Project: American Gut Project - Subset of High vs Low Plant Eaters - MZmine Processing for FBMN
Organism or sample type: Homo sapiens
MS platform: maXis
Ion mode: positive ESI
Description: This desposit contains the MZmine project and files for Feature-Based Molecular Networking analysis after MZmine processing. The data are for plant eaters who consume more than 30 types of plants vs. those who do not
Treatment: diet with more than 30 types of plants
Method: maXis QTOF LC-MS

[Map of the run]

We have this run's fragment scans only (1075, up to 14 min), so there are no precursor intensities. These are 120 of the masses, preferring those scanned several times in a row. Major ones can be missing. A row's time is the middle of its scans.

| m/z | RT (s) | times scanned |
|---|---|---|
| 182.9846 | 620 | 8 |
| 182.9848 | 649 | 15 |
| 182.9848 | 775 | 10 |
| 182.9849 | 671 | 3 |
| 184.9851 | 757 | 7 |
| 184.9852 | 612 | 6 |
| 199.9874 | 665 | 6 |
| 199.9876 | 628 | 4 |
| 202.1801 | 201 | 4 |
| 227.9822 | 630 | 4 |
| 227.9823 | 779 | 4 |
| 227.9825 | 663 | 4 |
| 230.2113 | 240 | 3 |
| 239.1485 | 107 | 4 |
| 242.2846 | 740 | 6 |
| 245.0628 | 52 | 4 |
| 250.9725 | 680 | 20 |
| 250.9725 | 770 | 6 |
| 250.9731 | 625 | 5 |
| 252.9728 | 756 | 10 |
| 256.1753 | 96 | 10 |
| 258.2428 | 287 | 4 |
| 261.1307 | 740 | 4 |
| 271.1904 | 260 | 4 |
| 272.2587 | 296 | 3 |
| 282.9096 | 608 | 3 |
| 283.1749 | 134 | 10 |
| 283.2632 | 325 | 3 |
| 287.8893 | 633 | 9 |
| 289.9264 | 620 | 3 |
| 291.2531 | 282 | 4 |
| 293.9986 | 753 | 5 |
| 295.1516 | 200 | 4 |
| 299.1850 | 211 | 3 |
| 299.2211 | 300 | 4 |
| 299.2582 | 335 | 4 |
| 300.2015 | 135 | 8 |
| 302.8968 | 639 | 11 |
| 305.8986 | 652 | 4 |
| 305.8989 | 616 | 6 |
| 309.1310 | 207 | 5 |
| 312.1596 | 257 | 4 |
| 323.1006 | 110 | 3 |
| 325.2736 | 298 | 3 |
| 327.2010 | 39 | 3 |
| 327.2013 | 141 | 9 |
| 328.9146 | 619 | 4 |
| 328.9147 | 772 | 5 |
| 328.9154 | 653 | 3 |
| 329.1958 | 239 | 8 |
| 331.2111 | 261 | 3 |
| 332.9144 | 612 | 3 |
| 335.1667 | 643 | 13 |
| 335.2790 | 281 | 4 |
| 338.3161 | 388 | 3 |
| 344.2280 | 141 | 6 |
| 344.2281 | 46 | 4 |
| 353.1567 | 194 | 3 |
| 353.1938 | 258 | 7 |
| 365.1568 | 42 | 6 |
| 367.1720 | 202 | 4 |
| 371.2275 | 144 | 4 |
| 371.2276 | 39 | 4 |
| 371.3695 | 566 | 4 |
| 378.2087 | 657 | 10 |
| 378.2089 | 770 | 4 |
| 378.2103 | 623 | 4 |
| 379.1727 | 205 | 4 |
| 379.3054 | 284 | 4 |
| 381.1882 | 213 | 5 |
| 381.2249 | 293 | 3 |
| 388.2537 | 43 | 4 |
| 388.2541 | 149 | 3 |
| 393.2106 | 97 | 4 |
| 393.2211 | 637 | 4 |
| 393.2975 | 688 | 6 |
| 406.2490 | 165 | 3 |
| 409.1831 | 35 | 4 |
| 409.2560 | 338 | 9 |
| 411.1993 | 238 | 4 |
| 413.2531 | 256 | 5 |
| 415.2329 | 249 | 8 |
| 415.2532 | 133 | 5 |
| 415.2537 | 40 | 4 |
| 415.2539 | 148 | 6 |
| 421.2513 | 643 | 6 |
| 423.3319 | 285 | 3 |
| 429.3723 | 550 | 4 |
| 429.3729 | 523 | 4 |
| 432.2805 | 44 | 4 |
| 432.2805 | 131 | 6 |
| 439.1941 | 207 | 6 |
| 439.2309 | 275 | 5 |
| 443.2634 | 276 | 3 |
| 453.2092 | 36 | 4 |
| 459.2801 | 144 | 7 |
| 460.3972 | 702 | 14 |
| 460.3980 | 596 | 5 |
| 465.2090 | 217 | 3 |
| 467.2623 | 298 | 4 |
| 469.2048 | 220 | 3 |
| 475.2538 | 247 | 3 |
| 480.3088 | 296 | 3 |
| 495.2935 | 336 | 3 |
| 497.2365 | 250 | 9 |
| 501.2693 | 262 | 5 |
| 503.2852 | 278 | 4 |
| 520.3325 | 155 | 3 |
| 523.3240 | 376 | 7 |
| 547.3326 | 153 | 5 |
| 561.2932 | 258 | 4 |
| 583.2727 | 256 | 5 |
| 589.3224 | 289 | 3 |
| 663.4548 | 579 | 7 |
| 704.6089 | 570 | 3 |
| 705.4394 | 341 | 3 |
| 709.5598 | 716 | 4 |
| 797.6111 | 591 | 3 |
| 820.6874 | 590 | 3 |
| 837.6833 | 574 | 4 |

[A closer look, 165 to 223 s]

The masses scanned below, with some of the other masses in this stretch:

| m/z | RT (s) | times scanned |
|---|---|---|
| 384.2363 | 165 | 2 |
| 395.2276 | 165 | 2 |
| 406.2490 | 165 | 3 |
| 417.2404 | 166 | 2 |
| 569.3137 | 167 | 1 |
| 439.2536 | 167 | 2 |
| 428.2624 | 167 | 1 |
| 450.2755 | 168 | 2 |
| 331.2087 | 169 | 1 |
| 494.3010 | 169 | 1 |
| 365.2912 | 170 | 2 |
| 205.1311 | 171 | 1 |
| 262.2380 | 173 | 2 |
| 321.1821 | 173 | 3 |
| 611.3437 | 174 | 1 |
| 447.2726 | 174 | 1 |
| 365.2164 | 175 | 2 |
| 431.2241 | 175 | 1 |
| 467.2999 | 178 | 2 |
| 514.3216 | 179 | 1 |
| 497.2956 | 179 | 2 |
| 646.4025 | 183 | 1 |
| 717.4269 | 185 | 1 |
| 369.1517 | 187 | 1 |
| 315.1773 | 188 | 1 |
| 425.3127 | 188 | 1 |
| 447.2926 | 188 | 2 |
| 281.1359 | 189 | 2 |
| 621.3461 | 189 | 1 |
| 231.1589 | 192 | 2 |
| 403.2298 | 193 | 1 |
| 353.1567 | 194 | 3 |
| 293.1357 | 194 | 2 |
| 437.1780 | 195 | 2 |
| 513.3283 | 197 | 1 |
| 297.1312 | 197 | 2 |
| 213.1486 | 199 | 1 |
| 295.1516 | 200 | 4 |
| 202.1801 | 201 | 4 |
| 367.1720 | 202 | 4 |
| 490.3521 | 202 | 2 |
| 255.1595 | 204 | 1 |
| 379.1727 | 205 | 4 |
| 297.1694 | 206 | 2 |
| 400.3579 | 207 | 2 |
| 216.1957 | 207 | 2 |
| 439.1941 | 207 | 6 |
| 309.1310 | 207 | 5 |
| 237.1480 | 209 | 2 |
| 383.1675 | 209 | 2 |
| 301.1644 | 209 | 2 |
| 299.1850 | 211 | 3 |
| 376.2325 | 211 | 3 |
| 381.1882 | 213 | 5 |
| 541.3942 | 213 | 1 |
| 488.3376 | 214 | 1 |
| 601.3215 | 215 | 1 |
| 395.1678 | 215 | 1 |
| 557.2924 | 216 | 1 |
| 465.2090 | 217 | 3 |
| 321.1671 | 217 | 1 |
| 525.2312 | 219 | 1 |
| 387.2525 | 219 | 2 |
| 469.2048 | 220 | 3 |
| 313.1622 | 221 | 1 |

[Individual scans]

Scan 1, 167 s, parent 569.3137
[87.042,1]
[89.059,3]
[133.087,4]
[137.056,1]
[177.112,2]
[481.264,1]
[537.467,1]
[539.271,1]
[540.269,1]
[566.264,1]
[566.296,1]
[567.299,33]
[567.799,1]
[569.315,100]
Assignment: Low-mass fragments fit 89.059 C4H9O2+.

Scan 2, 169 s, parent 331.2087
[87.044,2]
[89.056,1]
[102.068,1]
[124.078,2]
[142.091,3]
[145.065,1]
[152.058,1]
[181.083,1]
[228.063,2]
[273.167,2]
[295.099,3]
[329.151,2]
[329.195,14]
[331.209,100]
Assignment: Low-mass fragments fit 87.044 C4H7O2+.

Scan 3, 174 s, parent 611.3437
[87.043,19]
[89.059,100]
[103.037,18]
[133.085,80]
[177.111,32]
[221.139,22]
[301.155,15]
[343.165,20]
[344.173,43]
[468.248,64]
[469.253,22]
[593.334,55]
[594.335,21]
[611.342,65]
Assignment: C33H47N4O7+; most likely C33H46N4O7 as [M+H]+. No structure assigned. Confidence 0.90. Likely class: Tetrapyrroles and derivatives.
Annotated peaks: 343.165 C19H23N2O4+; 344.173 C22H22N3O+; 593.334 C33H45N4O6+; 611.342 C33H47N4O7+ (precursor)

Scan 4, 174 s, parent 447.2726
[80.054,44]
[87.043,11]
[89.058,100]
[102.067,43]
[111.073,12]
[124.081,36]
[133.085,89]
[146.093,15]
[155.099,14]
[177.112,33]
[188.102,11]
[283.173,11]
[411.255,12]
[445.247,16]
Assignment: Low-mass fragments fit 89.058 C4H9O2+, 87.043 C4H7O2+. Commonly read as 89.058 (polyethylene glycol unit), though other structures fit.

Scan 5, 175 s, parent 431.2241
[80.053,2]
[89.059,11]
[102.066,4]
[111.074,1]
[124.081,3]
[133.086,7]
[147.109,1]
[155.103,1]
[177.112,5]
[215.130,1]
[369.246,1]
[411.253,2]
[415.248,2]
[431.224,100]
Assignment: C19H36NaO9+; most likely C19H36O9 as [M+Na]+. No structure assigned. Another ion of the same compound would help confirm this. Confidence 0.83.
Annotated peaks: 89.059 C4H9O2+; 133.086 C6H13O3+; 155.103 C7H16NaO2+; 177.112 C8H17O4+; 431.224 C19H36NaO9+ (precursor)

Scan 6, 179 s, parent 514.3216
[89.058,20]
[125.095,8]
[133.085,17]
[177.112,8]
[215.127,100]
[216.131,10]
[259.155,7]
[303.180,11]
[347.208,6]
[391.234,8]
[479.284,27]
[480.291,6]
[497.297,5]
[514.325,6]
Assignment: C23H48NO11+; most likely C23H44O11 as [M+NH4]+. No structure assigned. Confidence 0.78.
Annotated peaks: 89.058 C4H9O2+; 125.095 C8H13O+; 133.085 C6H13O3+; 177.112 C8H17O4+; 215.127 C11H19O4+; 479.284 C23H43O10+; 514.325 C23H48NO11+ (precursor)

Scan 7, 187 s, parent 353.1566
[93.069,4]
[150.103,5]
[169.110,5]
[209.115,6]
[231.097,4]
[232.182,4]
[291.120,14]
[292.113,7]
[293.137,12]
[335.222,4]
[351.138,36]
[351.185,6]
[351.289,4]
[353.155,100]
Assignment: Best ion formula, uncertain: C16H26NaO7+.

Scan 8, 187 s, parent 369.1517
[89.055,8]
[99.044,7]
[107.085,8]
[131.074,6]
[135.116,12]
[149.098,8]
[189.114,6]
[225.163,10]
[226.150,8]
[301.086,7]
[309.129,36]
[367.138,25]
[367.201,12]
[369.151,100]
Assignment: Best ion formula, uncertain: C16H26NaO8+.

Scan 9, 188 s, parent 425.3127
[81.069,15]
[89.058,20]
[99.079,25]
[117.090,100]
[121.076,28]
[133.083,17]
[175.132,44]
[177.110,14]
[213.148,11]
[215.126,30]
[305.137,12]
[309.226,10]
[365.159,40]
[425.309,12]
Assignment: Best ion formula, uncertain: C21H45O8+. This scan alone may not settle the call. Confidence 0.76.
Annotated peaks: 81.069 C6H9+; 117.090 C6H13O2+; 175.132 C9H19O3+; 213.148 C12H21O3+; 215.126 C11H19O4+; 309.226 C15H33O6+; 425.309 C21H45O8+ (precursor)

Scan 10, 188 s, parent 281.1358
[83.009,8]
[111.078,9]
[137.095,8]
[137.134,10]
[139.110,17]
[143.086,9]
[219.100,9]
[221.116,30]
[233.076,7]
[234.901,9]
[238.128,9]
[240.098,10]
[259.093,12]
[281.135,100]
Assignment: Best ion formula, uncertain: C13H22NaO5+. This scan alone may not settle the call.

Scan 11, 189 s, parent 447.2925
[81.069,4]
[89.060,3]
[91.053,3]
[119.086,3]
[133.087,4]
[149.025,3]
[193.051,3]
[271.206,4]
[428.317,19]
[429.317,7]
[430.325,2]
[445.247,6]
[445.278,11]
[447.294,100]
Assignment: Best ion formula, uncertain: C21H44NaO8+. Another ion of the same compound would help confirm this.

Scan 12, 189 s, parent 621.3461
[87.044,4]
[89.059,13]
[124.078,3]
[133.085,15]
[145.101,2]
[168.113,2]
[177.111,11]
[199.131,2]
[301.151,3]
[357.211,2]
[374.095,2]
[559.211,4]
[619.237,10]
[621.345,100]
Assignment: Low-mass fragments fit 145.101 C11H13+, 89.059 C4H9O2+, 87.044 C4H7O2+. Commonly read as 89.059 (polyethylene glycol unit), though other structures fit.

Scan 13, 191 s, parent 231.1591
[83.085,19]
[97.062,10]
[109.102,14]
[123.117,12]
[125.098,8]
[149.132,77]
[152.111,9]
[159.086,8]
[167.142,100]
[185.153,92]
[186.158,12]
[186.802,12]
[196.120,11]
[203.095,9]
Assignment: C12H23O4+; most likely C12H22O4 as [M+H]+. No structure assigned. Confidence 0.81.
Annotated peaks: 83.085 C6H11+; 123.117 C9H15+; 149.132 C11H17+; 167.142 C11H19O+; 185.153 C11H21O2+

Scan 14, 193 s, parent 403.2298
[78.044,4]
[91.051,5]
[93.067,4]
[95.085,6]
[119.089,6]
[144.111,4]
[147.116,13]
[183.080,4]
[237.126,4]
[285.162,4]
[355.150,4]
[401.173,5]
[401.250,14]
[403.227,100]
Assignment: Best ion formula, uncertain: C24H35O3S+.

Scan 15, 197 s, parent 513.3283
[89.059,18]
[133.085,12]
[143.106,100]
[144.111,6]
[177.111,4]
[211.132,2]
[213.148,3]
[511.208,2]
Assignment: Tentatively CCCCCC(=O)OCCOCCOCCOCCOCCOCCOCCOCCOCCO (C24H48O11, [M+H]+). Confidence 0.58.
Possible structures for C24H48O11 [M+H]+ (probability): 0.58 CCCCCC(=O)OCCOCCOCCOCCOCCOCCOCCOCCOCCO; 0.42 something else
Annotated peaks: 89.059 C4H9O2+; 133.085 C6H13O3+; 143.106 C8H15O2+; 177.111 C8H17O4+

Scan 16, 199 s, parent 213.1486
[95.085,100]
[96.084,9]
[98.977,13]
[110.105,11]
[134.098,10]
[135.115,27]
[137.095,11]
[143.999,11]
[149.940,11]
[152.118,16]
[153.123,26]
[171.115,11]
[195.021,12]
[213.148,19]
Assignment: The ion is C12H21O3+.

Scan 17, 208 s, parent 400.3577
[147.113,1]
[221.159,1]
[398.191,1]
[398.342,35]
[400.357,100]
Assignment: Best ion formula, uncertain: C27H46NO+. This scan alone may not settle the call.

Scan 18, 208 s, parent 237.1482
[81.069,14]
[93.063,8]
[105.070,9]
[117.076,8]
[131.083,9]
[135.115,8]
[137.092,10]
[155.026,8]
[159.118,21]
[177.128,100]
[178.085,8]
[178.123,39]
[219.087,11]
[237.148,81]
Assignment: Best ion formula, uncertain: C14H21O3+.

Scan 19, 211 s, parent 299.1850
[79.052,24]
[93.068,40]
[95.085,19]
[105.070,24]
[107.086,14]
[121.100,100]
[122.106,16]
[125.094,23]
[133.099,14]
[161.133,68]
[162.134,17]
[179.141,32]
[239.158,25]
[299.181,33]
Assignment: Best ion formula, uncertain: C16H27O5+.

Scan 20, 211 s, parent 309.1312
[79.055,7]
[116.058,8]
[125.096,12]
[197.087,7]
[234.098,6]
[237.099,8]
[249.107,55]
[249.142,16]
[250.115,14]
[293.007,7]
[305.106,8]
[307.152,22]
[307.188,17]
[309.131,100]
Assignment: Precursor loses C2H5NO2 to 234.098.

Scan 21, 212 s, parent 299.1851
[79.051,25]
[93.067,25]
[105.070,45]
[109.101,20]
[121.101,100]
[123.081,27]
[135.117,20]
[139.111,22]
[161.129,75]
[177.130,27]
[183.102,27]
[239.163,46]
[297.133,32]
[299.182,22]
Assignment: Tentatively Artemether, COC1OC2OC3(C)CCC4C(C)CCC(C1C)C24OO3 (C16H26O5, [M+H]+).

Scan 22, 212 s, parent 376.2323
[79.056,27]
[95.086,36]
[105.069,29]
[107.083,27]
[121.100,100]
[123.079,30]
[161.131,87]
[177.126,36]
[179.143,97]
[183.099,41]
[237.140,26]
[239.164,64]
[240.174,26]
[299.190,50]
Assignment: Best ion formula, uncertain: C18H34NO7+.

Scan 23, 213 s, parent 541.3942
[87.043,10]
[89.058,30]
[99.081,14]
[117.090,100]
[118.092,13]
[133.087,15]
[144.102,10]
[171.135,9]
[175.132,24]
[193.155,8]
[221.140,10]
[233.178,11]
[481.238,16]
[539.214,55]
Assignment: [M+H]+ of C27H56O10, probably PPG (9), CC(O)COC(C)COC(C)COC(C)COC(C)COC(C)COC(C)COC(C)COC(C)CO.

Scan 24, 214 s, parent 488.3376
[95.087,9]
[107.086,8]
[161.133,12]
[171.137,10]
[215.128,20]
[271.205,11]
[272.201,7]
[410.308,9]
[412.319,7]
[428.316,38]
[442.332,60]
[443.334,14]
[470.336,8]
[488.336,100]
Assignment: Best ion formula, uncertain: C29H46NO5+. Confidence 0.86.
Annotated peaks: 107.086 C8H11+; 171.137 C10H19O2+; 215.128 C14H17NO+•; 271.205 C19H27O+; 272.201 C18H26NO+; 412.319 C27H42NO2+; 442.332 C28H44NO3+; 488.336 C29H46NO5+ (precursor)

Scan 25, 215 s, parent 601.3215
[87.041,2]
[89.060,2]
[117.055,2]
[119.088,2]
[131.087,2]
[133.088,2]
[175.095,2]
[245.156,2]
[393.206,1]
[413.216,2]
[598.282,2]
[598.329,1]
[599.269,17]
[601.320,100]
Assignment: Low-mass fragments fit 117.055 C5H9O3+, 89.060 C4H9O2+.

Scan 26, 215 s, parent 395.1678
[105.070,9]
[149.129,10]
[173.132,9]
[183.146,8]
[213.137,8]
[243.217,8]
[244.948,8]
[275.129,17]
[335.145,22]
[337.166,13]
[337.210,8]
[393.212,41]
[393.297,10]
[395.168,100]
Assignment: Precursor loses C2H4O2 to 335.145. Low-mass fragments fit 173.132 C13H17+.

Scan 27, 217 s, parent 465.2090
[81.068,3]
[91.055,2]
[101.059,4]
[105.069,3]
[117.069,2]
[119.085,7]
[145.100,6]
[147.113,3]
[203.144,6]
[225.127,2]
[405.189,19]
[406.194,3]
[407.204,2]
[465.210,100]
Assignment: Best ion formula, uncertain: C22H34NaO9+. Confidence 0.83.
Annotated peaks: 91.055 C7H7+; 101.059 C5H9O2+; 105.069 C8H9+; 117.069 C9H9+; 119.085 C9H11+; 145.100 C11H13+; 225.127 C16H17O+; 405.189 C22H29O7+; 465.210 C22H34NaO9+ (precursor)

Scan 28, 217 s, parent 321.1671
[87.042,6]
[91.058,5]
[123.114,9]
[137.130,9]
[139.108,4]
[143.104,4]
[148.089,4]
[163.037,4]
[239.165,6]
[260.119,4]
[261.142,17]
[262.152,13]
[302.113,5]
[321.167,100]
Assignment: Best ion formula, uncertain: C16H26NaO5+.

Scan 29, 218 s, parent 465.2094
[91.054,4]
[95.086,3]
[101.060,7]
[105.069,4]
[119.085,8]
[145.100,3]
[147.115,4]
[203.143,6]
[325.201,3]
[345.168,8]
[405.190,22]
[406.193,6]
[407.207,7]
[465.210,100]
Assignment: Best ion formula, uncertain: C22H34NaO9+. Confidence 0.82.
Annotated peaks: 91.054 C7H7+; 105.069 C8H9+; 119.085 C9H11+; 145.100 C11H13+; 345.168 C20H25O5+; 405.190 C22H29O7+; 465.210 C22H34NaO9+ (precursor)

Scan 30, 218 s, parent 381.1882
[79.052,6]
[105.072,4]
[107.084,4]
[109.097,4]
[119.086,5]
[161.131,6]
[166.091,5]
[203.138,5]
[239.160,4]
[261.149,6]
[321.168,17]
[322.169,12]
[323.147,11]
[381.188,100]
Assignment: Best ion formula, uncertain: C18H30NaO7+.

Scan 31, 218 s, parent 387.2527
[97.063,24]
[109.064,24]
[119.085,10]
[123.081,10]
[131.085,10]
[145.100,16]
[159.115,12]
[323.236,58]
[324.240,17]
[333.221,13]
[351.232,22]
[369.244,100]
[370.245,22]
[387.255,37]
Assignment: C24H35O4+; most likely C24H34O4 as [M+H]+. No structure assigned. Confidence 0.94. Likely class: Steroids and steroid derivatives.
Possible structures for C24H34O4 [M+H]+ (probability): 0.40 3,12-Dioxochol-4-en-24-oic Acid, CC(CCC(=O)O)C1CCC2C3CCC4=CC(=O)CCC4(C)C3CC(=O)C12C; 0.03 CC12CCC(=O)C=C1CCC1C2CCC2(C)C1C1CCC1C2(O)CCC(=O)O; 0.57 something else
Annotated peaks: 97.063 C6H9O+; 109.064 C7H9O+; 119.085 C9H11+; 131.085 C10H11+; 145.100 C11H13+; 159.115 C12H15+; 323.236 C23H31O+; 333.221 C24H29O+; 387.255 C24H35O4+ (precursor)

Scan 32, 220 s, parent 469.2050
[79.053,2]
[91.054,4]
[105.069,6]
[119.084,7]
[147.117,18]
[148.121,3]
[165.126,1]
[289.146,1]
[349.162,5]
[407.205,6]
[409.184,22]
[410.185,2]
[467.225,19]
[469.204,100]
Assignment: Low-mass fragments fit 147.117 C11H15+, 105.069 C8H9+, 91.054 C7H7+, 79.053 C6H7+. Commonly read as 91.054 (benzyl or tropylium), though other structures fit.

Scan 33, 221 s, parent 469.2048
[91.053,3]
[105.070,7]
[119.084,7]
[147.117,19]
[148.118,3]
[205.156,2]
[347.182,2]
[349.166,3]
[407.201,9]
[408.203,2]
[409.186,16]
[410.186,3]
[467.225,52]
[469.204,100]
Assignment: Low-mass fragments fit 147.117 C11H15+, 105.070 C8H9+.

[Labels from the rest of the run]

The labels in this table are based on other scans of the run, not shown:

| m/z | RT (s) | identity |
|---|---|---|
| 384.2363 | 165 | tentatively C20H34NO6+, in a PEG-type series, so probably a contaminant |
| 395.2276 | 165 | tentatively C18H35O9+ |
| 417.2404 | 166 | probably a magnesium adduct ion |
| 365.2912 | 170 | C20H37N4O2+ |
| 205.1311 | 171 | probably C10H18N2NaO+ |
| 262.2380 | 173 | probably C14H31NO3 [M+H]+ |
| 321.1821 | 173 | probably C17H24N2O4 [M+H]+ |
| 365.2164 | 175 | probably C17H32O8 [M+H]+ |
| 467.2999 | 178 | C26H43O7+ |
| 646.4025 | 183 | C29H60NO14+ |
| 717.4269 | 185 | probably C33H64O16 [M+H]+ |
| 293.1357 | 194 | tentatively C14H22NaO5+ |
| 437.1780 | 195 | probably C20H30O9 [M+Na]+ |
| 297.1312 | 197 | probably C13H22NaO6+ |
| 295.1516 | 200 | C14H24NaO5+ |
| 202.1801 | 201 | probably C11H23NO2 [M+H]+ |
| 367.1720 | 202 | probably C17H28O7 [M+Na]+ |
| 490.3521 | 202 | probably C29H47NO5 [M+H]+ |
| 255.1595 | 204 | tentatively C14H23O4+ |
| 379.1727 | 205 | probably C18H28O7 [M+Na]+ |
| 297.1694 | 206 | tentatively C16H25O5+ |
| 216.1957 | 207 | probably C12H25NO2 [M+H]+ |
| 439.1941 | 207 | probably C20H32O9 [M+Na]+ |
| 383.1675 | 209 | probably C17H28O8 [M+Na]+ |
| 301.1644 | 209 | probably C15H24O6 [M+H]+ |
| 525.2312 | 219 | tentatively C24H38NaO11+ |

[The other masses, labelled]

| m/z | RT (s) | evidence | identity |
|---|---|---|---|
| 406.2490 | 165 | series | likely an ethoxylated polymer, in a series with steps of C2H4O |
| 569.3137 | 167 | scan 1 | unlabelled |
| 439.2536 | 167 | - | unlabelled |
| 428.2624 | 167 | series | likely an ethoxylated polymer, in a series with steps of C2H4O |
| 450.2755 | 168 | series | likely an ethoxylated polymer, in a series with steps of C2H4O |
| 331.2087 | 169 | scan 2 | unlabelled |
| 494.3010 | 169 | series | likely an ethoxylated polymer, in a series with steps of C2H4O |
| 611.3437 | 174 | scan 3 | probably C33H46N4O7 [M+H]+ |
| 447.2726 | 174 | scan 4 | unlabelled |
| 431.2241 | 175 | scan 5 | probably C19H36O9 [M+Na]+ |
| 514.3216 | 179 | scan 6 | probably C23H44O11 [M+NH4]+ |
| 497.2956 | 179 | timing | probably [M+H]+ of the molecule that gives 514.3216 (C23H44O11) |
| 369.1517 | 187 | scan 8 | tentatively C16H26NaO8+ |
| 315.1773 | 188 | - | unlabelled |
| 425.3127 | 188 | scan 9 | tentatively C21H45O8+ |
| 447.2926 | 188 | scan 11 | tentatively C21H44NaO8+ |
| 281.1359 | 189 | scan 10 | tentatively C13H22NaO5+ |
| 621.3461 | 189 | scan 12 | unlabelled |
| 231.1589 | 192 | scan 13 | probably C12H22O4 [M+H]+ |
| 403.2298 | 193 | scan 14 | tentatively C24H35O3S+ |
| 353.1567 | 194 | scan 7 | tentatively C16H26NaO7+ |
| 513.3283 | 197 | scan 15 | tentatively CCCCCC(=O)OCCOCCOCCOCCOCCOCCOCCOCCOCCO, C24H48O11 [M+H]+, usually a lab contaminant |
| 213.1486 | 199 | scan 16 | probably C12H21O3+ |
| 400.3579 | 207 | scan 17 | tentatively C27H46NO+ |
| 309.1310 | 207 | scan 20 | unlabelled |
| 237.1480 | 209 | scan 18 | tentatively C14H21O3+ |
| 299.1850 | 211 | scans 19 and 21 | tentatively Artemether, C16H26O5 [M+H]+ |
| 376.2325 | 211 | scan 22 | tentatively C18H34NO7+ |
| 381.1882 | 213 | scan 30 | tentatively C18H30NaO7+ |
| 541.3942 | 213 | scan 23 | likely PPG (9), C27H56O10 [M+H]+, usually a lab contaminant |
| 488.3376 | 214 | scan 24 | tentatively C29H46NO5+ |
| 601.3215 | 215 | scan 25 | unlabelled |
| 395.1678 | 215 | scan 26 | unlabelled |
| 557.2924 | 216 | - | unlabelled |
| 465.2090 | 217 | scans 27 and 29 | tentatively C22H34NaO9+ |
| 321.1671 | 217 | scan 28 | tentatively C16H26NaO5+ |
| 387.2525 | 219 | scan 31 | probably C24H34O4 [M+H]+ |
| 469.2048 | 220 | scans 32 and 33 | unlabelled |
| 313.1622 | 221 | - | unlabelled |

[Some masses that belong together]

- At 179 s, 2 masses probably come from one molecule, C23H44O11: 514.3216 [M+NH4]+ and 497.2956 [M+H]+.